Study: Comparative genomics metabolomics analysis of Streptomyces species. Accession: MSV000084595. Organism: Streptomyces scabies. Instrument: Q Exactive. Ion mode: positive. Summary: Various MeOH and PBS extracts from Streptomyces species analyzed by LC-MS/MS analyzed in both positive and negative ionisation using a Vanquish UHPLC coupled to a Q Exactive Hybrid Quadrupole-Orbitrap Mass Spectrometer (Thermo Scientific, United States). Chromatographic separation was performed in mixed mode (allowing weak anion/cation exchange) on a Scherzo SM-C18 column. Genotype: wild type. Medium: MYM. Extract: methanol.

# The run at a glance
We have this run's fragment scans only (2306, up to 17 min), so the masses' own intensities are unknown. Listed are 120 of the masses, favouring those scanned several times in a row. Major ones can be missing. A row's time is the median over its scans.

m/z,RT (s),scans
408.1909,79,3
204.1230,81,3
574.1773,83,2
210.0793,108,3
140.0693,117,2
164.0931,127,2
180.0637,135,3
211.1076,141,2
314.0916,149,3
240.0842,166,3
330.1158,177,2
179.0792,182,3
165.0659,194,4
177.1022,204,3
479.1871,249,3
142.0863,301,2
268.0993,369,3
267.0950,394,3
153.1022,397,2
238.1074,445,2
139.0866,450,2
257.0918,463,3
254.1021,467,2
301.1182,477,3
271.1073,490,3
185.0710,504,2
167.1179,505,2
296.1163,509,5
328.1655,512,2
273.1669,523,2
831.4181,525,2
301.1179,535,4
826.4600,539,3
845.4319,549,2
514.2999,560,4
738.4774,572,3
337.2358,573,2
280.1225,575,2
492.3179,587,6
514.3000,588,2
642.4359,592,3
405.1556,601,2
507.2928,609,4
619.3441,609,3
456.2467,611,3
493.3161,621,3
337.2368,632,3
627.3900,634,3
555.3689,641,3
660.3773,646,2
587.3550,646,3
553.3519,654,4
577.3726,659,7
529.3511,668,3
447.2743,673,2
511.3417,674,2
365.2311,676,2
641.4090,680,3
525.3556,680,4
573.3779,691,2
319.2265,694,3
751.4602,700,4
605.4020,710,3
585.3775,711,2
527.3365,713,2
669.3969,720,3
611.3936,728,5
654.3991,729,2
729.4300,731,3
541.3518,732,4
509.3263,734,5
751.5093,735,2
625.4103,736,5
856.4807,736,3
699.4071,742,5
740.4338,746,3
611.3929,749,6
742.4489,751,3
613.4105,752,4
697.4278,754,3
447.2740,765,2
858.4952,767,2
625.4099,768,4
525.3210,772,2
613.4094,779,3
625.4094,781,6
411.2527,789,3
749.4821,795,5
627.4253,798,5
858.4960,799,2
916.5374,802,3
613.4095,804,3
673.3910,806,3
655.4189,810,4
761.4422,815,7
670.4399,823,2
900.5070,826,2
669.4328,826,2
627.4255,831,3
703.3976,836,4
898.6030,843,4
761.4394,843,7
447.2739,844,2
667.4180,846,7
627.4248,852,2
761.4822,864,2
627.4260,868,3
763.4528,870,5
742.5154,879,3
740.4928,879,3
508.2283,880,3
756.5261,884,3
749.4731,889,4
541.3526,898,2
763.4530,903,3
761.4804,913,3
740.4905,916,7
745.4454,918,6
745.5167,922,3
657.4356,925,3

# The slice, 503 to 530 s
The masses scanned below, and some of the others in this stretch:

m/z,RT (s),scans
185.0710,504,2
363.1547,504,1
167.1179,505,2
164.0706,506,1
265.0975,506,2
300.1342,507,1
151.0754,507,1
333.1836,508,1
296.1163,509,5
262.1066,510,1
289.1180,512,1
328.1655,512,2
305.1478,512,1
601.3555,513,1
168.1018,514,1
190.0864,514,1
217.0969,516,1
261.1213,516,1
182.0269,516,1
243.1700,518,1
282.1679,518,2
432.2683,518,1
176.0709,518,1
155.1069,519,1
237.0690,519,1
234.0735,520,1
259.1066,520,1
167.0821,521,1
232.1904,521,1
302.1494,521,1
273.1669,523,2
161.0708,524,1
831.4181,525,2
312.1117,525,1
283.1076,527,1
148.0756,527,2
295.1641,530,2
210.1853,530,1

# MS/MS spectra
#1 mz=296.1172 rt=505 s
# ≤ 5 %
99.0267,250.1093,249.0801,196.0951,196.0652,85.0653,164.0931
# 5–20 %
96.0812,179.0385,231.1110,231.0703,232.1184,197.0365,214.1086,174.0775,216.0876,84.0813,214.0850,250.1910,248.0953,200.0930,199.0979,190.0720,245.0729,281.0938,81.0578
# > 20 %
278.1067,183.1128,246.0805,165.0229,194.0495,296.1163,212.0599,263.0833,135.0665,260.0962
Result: Ion formula probably C12H18N5O2S+. Confidence 0.81.
Peak assignments:
m/z 84.0813 C5H10N+
m/z 85.0653 C5H9O+
m/z 96.0812 C6H10N+
m/z 99.0267 C5H7S+ (C7H11N5O2 lost)
m/z 135.0665 C6H7N4+ (C6H11NO2S lost)
m/z 164.0931 C7H10N5+ (C5H8O2S lost)
m/z 165.0229 C6H5N4S+ (C6H13NO2 lost)
m/z 174.0775 C8H8N5+ (C4H10O2S lost)
m/z 179.0385 C7H7N4S+ (C5H11NO2 lost)
m/z 183.1128 C9H15N2O2+ (C3H3N3S lost)
m/z 190.0720 C8H8N5O+ (C4H10OS lost)
m/z 194.0495 C7H8N5S+ (C5H10O2 lost)
m/z 196.0652 C7H10N5S+ (C5H8O2 lost)
m/z 197.0365 C6H7N5OS+•
m/z 199.0979 C11H11N4+
m/z 200.0930 C10H10N5+
m/z 212.0599 C7H10N5OS+ (C5H8O lost)
m/z 214.1086 C11H12N5+
m/z 216.0876 C10H10N5O+
m/z 231.0703 C11H11N4S+
m/z 231.1110 C11H13N5O+•
m/z 246.0805 C11H12N5S+
m/z 249.0801 C11H13N4OS+ (CH5NO lost)
m/z 260.0962 C12H14N5S+ (2 H2O lost)
m/z 263.0833 C11H13N5OS+•
m/z 278.1067 C12H16N5OS+ (H2O lost)
m/z 296.1163 C12H18N5O2S+ precursor

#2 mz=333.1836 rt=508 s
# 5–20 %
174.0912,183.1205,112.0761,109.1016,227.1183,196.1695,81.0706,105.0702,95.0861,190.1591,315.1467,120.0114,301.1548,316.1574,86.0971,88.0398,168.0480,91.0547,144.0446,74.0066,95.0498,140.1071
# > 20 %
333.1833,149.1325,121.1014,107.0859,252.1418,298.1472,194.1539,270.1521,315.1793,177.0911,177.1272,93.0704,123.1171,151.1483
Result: Ion C15H29N2O4S+, likely [M+H]+ of C15H28N2O4S; structure open. Confidence 0.94.
Peak assignments:
m/z 74.0066 C2H4NS+
m/z 81.0706 C6H9+
m/z 86.0971 C5H12N+
m/z 88.0398 C3H6NO2+
m/z 91.0547 C7H7+
m/z 93.0704 C7H9+
m/z 95.0498 C6H7O+
m/z 95.0861 C7H11+
m/z 105.0702 C8H9+
m/z 107.0859 C8H11+
m/z 109.1016 C8H13+
m/z 112.0761 C6H10NO+
m/z 120.0114 C3H6NO2S+
m/z 121.1014 C9H13+
m/z 123.1171 C9H15+
m/z 140.1071 C8H14NO+ (C7H15NO3S lost)
m/z 144.0446 C9H6NO+
m/z 149.1325 C11H17+ (C4H12N2O4S lost)
m/z 151.1483 C11H19+ (C4H10N2O4S lost)
m/z 168.0480 C8H10NOS+
m/z 174.0912 C11H12NO+
m/z 177.0911 C11H13O2+
m/z 177.1272 C12H17O+
m/z 183.1205 C11H19S+ (C4H10N2O4 lost)
m/z 190.1591 C13H20N+
m/z 194.1539 C12H20NO+ (C3H9NO3S lost)
m/z 196.1695 C12H22NO+ (C3H7NO3S lost)
m/z 252.1418 C14H22NOS+
m/z 270.1521 C14H24NO2S+ (CH5NO2 lost)
m/z 298.1472 C15H24NO3S+ (H2O + NH3 lost)
m/z 316.1574 C15H26NO4S+ (NH3 lost)
m/z 333.1833 C15H29N2O4S+ precursor

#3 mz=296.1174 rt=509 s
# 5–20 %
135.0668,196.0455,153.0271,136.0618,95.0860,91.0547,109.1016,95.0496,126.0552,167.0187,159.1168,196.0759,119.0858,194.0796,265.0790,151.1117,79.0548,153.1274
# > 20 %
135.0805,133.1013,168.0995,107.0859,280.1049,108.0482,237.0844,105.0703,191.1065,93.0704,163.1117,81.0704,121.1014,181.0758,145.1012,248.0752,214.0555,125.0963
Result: Ion formula probably C12H18N5O2S+. This scan alone may not settle the call. Confidence 0.80.
Peak assignments:
m/z 79.0548 C6H7+
m/z 81.0704 C6H9+
m/z 91.0547 C7H7+
m/z 93.0704 C7H9+
m/z 95.0496 C6H7O+
m/z 95.0860 C7H11+
m/z 105.0703 C8H9+ (C4H9N5O2S lost)
m/z 107.0859 C8H11+ (C4H7N5O2S lost)
m/z 108.0482 C3H10NOS+ (C9H8N4O lost)
m/z 109.1016 C8H13+ (C4H5N5O2S lost)
m/z 119.0858 C9H11+ (C3H7N5O2S lost)
m/z 121.1014 C9H13+ (C3H5N5O2S lost)
m/z 125.0963 C8H13O+ (C4H5N5OS lost)
m/z 126.0552 C6H8NO2+ (C6H10N4S lost)
m/z 135.0668 C6H7N4+ (C6H11NO2S lost)
m/z 135.0805 C9H11O+ (C3H7N5OS lost)
m/z 136.0618 C5H6N5+ (C7H12O2S lost)
m/z 181.0758 C4H13N4O2S+ (C8H5N lost)
m/z 191.1065 C10H13N3O+•
m/z 194.0796 C8H10N4O2+•

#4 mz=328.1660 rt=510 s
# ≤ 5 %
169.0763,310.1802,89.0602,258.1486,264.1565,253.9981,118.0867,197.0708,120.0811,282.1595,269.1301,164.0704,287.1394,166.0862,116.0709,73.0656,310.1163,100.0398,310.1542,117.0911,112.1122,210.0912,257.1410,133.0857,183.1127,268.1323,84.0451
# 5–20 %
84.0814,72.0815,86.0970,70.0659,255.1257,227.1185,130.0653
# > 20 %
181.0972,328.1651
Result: Ion formula probably C18H22N3O3+. This scan alone may not settle the call. Confidence 0.70.
Peak assignments:
m/z 70.0659 C4H8N+
m/z 72.0815 C4H10N+
m/z 84.0814 C5H10N+
m/z 86.0970 C5H12N+
m/z 130.0653 C9H8N+ (C9H14N2O3 lost)
m/z 169.0763 C11H9N2+ (C7H13NO3 lost)
m/z 181.0972 C9H13N2O2+ (C9H9NO lost)
m/z 227.1185 C14H15N2O+ (C4H7NO2 lost)
m/z 258.1486 C16H20NO2+ (C2H2N2O lost)
m/z 328.1651 C18H22N3O3+ precursor

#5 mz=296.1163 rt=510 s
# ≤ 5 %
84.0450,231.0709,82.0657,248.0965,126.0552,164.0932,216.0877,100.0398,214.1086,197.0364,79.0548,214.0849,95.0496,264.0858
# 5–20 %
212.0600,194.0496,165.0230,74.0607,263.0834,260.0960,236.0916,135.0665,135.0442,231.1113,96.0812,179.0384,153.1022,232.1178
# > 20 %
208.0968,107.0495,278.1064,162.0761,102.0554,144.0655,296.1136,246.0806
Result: Neutral losses: H2O to 278.1064, 2 H2O to 260.0960. Low-mass fragments fit 162.0761 C6H12NO4+, 153.1022 C8H13N2O+, 144.0655 C6H10NO3+, 135.0665 C6H7N4+, 107.0495 C7H7O+, 102.0554 C4H8NO2+, 96.0812 C6H10N+. Tentative formulas, best first: C11H22NO6S+ 0.39.

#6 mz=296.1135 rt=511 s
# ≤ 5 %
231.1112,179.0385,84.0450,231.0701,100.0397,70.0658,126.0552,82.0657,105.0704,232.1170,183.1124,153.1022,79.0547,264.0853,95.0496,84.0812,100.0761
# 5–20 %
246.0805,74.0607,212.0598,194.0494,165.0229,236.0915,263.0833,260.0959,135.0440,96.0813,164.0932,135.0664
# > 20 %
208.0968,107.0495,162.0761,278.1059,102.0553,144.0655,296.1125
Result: Ion formula probably C14H18NO6+. This scan alone may not settle the call. Confidence 0.75.
Peak assignments:
m/z 74.0607 C3H8NO+
m/z 84.0450 C4H6NO+
m/z 96.0813 C6H10N+
m/z 102.0553 C4H8NO2+ (C10H10O4 lost)
m/z 107.0495 C7H7O+ (C7H11NO5 lost)
m/z 135.0440 C8H7O2+ (C6H11NO4 lost)
m/z 135.0664 C5H11O4+ (C9H7NO2 lost)
m/z 144.0655 C6H10NO3+ (C8H8O3 lost)
m/z 162.0761 C6H12NO4+ (C8H6O2 lost)
m/z 208.0968 C11H14NO3+ (C3H4O3 lost)
m/z 236.0915 C12H14NO4+ (C2H4O2 lost)
m/z 296.1125 C14H18NO6+ precursor

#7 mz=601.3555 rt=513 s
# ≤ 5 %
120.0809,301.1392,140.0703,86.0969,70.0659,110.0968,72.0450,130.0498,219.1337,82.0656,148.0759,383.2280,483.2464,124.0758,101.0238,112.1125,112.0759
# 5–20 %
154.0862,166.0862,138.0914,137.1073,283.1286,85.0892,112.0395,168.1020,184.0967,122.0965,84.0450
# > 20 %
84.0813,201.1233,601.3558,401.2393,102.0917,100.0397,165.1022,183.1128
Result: [M+H]+, C27H48N6O9, O=C1CCC(=O)N(O)CCCCCNC(=O)CCC(=O)N(O)CCCCCNC(=O)CCC(=O)N(O)CCCCCN1, deferrioxamine E [level 2].
Peak assignments:
m/z 70.0659 C4H8N+
m/z 72.0450 C3H6NO+
m/z 82.0656 C5H8N+
m/z 84.0450 C4H6NO+
m/z 84.0813 C5H10N+
m/z 86.0969 C5H12N+
m/z 100.0397 C4H6NO2+
m/z 101.0238 C4H5O3+
m/z 102.0917 C5H12NO+
m/z 110.0968 C7H12N+
m/z 112.0395 C5H6NO2+
m/z 112.0759 C6H10NO+
m/z 112.1125 C7H14N+
m/z 120.0809 C8H10N+
m/z 122.0965 C8H12N+
m/z 124.0758 C7H10NO+
m/z 130.0498 C5H8NO3+
m/z 137.1073 C8H13N2+
m/z 138.0914 C8H12NO+
m/z 140.0703 C7H10NO2+
m/z 148.0759 C9H10NO+
m/z 154.0862 C8H12NO2+
m/z 165.1022 C9H13N2O+
m/z 166.0862 C9H12NO2+
m/z 168.1020 C9H14NO2+
m/z 183.1128 C9H15N2O2+
m/z 184.0967 C9H14NO3+
m/z 201.1233 C9H17N2O3+
m/z 219.1337 C9H19N2O4+
m/z 283.1286 C13H19N2O5+
m/z 301.1392 C13H21N2O6+
m/z 383.2280 C17H35O9+
m/z 401.2393 C18H33N4O6+
m/z 483.2464 C22H35N4O8+ (C5H14N2O lost)
m/z 601.3558 C27H49N6O9+ precursor

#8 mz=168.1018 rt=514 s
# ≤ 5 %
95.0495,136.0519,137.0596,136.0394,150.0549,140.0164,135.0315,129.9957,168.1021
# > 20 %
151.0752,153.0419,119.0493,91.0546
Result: Ion formula C9H14NO2+; adduct and structure open. Confidence 1.00. Likely class: Phenols.
Peak assignments:
m/z 91.0546 C7H7+ (C2H7NO2 lost)
m/z 95.0495 C6H7O+ (C3H7NO lost)
m/z 119.0493 C8H7O+
m/z 151.0752 C9H11O2+ (NH3 lost)
m/z 168.1021 C9H14NO2+ precursor

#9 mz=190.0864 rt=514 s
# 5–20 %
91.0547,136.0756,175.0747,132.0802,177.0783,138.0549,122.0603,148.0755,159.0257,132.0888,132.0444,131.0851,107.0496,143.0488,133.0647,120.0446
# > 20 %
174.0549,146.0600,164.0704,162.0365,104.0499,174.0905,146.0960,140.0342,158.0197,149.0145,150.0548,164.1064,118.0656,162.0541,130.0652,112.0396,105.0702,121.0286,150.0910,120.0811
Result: Ion formula C11H12NO2+; adduct and structure open. Confidence 0.99.
Peak assignments:
m/z 91.0547 C7H7+ (C4H5NO2 lost)
m/z 104.0499 C7H6N+ (C4H6O2 lost)
m/z 105.0702 C8H9+ (C3H3NO2 lost)
m/z 107.0496 C7H7O+ (C4H5NO lost)
m/z 112.0396 C5H6NO2+ (C6H6 lost)
m/z 118.0656 C8H8N+ (C3H4O2 lost)
m/z 120.0446 C7H6NO+ (C4H6O lost)
m/z 120.0811 C8H10N+ (C3H2O2 lost)
m/z 121.0286 C7H5O2+ (C4H7N lost)
m/z 122.0603 C7H8NO+ (C4H4O lost)
m/z 130.0652 C9H8N+ (C2H4O2 lost)
m/z 131.0851 C10H11+ (CHNO2 lost)
m/z 132.0444 C8H6NO+ (C3H6O lost)
m/z 132.0802 C9H10N+ (C2H2O2 lost)
m/z 133.0647 C9H9O+ (C2H3NO lost)
m/z 136.0756 C8H10NO+ (C3H2O lost)
m/z 138.0549 C7H8NO2+ (C4H4 lost)
m/z 143.0488 C10H7O+ (CH5NO lost)
m/z 146.0600 C9H8NO+ (C2H4O lost)
m/z 146.0960 C10H12N+ (CO2 lost)
m/z 148.0755 C9H10NO+ (C2H2O lost)
m/z 150.0548 C8H8NO2+ (C3H4 lost)
m/z 164.0704 C9H10NO2+ (C2H2 lost)
m/z 174.0549 C10H8NO2+ (CH4 lost)
m/z 177.0783 C10H11NO2+•

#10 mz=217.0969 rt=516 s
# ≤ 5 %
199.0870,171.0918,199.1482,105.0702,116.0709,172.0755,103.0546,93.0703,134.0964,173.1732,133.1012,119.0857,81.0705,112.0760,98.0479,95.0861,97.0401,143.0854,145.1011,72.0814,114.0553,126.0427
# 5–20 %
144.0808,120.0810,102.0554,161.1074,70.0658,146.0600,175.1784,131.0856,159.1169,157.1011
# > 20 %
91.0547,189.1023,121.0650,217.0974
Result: Ion formula C12H13N2O2+; adduct and structure open. Confidence 0.99.
Peak assignments:
m/z 70.0658 C4H8N+ (C8H5NO2 lost)
m/z 91.0547 C7H7+ (C5H6N2O2 lost)
m/z 102.0554 C4H8NO2+ (C8H5N lost)
m/z 105.0702 C8H9+ (C4H4N2O2 lost)
m/z 120.0810 C8H10N+ (C4H3NO2 lost)
m/z 121.0650 C8H9O+ (C4H4N2O lost)
m/z 131.0856 C10H11+ (C2H2N2O2 lost)
m/z 144.0808 C10H10N+ (C2H3NO2 lost)
m/z 146.0600 C9H8NO+ (C3H5NO lost)
m/z 161.1074 C10H13N2+ (C2O2 lost)
m/z 171.0918 C11H11N2+ (CH2O2 lost)
m/z 189.1023 C11H13N2O+ (CO lost)
m/z 199.0870 C12H11N2O+ (H2O lost)
m/z 217.0974 C12H13N2O2+ precursor

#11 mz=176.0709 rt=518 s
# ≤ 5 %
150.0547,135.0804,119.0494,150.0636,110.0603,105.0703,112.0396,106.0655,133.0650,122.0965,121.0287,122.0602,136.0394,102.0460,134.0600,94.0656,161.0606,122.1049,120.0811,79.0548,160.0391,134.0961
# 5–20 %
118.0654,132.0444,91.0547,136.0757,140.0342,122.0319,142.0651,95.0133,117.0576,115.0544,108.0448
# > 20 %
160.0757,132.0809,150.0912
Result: Ion formula C10H10NO2+; adduct and structure open.

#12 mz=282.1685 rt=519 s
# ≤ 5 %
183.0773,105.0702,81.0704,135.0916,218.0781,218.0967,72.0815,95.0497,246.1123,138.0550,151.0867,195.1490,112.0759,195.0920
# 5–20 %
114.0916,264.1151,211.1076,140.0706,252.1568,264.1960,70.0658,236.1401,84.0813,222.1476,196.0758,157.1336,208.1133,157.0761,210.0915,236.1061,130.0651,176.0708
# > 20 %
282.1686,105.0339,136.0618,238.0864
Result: Neutral losses: C2H4O2 to 222.1476. Low-mass fragments fit 157.1336 C8H17N2O+, 157.0761 C10H9N2+, 140.0706 C7H10NO2+, 138.0550 C7H8NO2+, 136.0618 C5H6N5+, 135.0916 C8H11N2+, 114.0916 C6H12NO+, 112.0759 C6H10NO+, 105.0702 C8H9+, 84.0813 C5H10N+, 81.0704 C6H9+.

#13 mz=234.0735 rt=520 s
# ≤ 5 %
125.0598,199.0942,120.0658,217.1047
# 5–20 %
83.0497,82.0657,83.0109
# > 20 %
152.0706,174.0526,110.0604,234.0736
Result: Ion C10H13NNaO4+, likely [M+Na]+ of C10H13NO4; structure open. Confidence 0.98.
Peak assignments:
m/z 82.0657 C5H8N+ (C5H5NaO4 lost)
m/z 83.0109 C2H4NaO2+ (C8H9NO2 lost)
m/z 83.0497 C5H7O+ (C5H6NNaO3 lost)
m/z 110.0604 C6H8NO+ (C4H5NaO3 lost)
m/z 152.0706 C8H10NO2+ (C2H3NaO2 lost)
m/z 174.0526 C8H9NNaO2+ (C2H4O2 lost)
m/z 234.0736 C10H13NNaO4+ precursor

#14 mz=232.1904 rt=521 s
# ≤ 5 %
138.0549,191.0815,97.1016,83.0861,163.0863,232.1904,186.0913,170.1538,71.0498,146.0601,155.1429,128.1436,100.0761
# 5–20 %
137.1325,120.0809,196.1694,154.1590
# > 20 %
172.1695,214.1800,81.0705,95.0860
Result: Ion formula C12H26NO3+; adduct and structure open. Confidence 0.93.
Peak assignments:
m/z 81.0705 C6H9+
m/z 95.0860 C7H11+
m/z 120.0809 C8H10N+
m/z 137.1325 C10H17+
m/z 154.1590 C10H20N+ (C2H6O3 lost)
m/z 172.1695 C10H22NO+ (C2H4O2 lost)
m/z 196.1694 C12H22NO+ (2 H2O lost)
m/z 214.1800 C12H24NO2+ (H2O lost)
m/z 232.1904 C12H26NO3+ precursor

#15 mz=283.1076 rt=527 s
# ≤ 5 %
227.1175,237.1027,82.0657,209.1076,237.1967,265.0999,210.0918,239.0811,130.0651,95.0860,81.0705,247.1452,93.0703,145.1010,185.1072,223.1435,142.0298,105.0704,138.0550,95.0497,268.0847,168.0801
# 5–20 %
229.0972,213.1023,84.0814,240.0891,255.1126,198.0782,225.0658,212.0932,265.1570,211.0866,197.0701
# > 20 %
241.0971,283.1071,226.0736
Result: Ion formula C16H15N2O3+; adduct and structure open. Confidence 0.99.
Peak assignments:
m/z 198.0782 C12H10N2O+•
m/z 211.0866 C13H11N2O+ (C3H4O2 lost)
m/z 213.1023 C13H13N2O+ (C3H2O2 lost)
m/z 225.0658 C13H9N2O2+ (C3H6O lost)
m/z 226.0736 C13H10N2O2+•
m/z 227.1175 C14H15N2O+ (C2O2 lost)
m/z 229.0972 C13H13N2O2+ (C3H2O lost)
m/z 237.1027 C15H13N2O+ (CH2O2 lost)
m/z 240.0891 C14H12N2O2+•
m/z 241.0971 C14H13N2O2+ (C2H2O lost)
m/z 255.1126 C15H15N2O2+ (CO lost)
m/z 283.1071 C16H15N2O3+ precursor

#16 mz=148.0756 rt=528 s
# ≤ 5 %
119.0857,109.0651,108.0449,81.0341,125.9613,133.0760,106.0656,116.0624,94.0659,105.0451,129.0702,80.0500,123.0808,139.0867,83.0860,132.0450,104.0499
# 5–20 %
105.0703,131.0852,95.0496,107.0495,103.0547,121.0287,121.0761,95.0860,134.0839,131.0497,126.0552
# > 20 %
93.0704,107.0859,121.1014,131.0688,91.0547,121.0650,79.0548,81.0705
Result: Ion formula C9H10NO+; adduct and structure open. Confidence 0.99.
Peak assignments:
m/z 79.0548 C6H7+ (C3H3NO lost)
m/z 81.0705 C6H9+ (C3HNO lost)
m/z 91.0547 C7H7+ (C2H3NO lost)
m/z 93.0704 C7H9+ (C2HNO lost)
m/z 95.0496 C6H7O+ (C3H3N lost)
m/z 103.0547 C8H7+ (CH3NO lost)
m/z 105.0703 C8H9+ (HNCO lost)
m/z 107.0495 C7H7O+ (C2H3N lost)
m/z 121.0650 C8H9O+ (HCN lost)
m/z 131.0497 C9H7O+ (NH3 lost)

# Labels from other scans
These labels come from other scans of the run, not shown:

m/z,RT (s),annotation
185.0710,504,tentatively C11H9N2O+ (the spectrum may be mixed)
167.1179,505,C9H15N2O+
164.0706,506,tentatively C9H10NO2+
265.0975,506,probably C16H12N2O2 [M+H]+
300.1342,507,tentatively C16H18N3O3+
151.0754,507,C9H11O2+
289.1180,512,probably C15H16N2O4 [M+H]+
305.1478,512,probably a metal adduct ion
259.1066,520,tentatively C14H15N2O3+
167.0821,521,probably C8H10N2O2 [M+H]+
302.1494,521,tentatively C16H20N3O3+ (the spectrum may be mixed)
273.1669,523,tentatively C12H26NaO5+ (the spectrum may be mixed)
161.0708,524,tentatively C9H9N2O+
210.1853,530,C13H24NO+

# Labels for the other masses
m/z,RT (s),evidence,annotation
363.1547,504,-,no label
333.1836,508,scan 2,probably C15H28N2O4S [M+H]+
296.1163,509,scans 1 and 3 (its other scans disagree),tentatively C12H18N5O2S+
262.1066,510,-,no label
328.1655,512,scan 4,tentatively C18H22N3O3+
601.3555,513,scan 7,"putatively deferrioxamine E, C27H48N6O9 [M+H]+"
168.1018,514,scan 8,C9H14NO2+
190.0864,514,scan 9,C11H12NO2+
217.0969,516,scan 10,C12H13N2O2+
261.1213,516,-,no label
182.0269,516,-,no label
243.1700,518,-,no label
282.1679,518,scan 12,no label
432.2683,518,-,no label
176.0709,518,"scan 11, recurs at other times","probably C10H10NO2+ (perhaps background, or a peak's tail)"
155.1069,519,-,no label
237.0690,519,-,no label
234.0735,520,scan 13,probably C10H13NO4 [M+Na]+
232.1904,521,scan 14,C12H26NO3+
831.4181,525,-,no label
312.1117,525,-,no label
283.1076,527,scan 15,C16H15N2O3+
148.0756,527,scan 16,C9H10NO+
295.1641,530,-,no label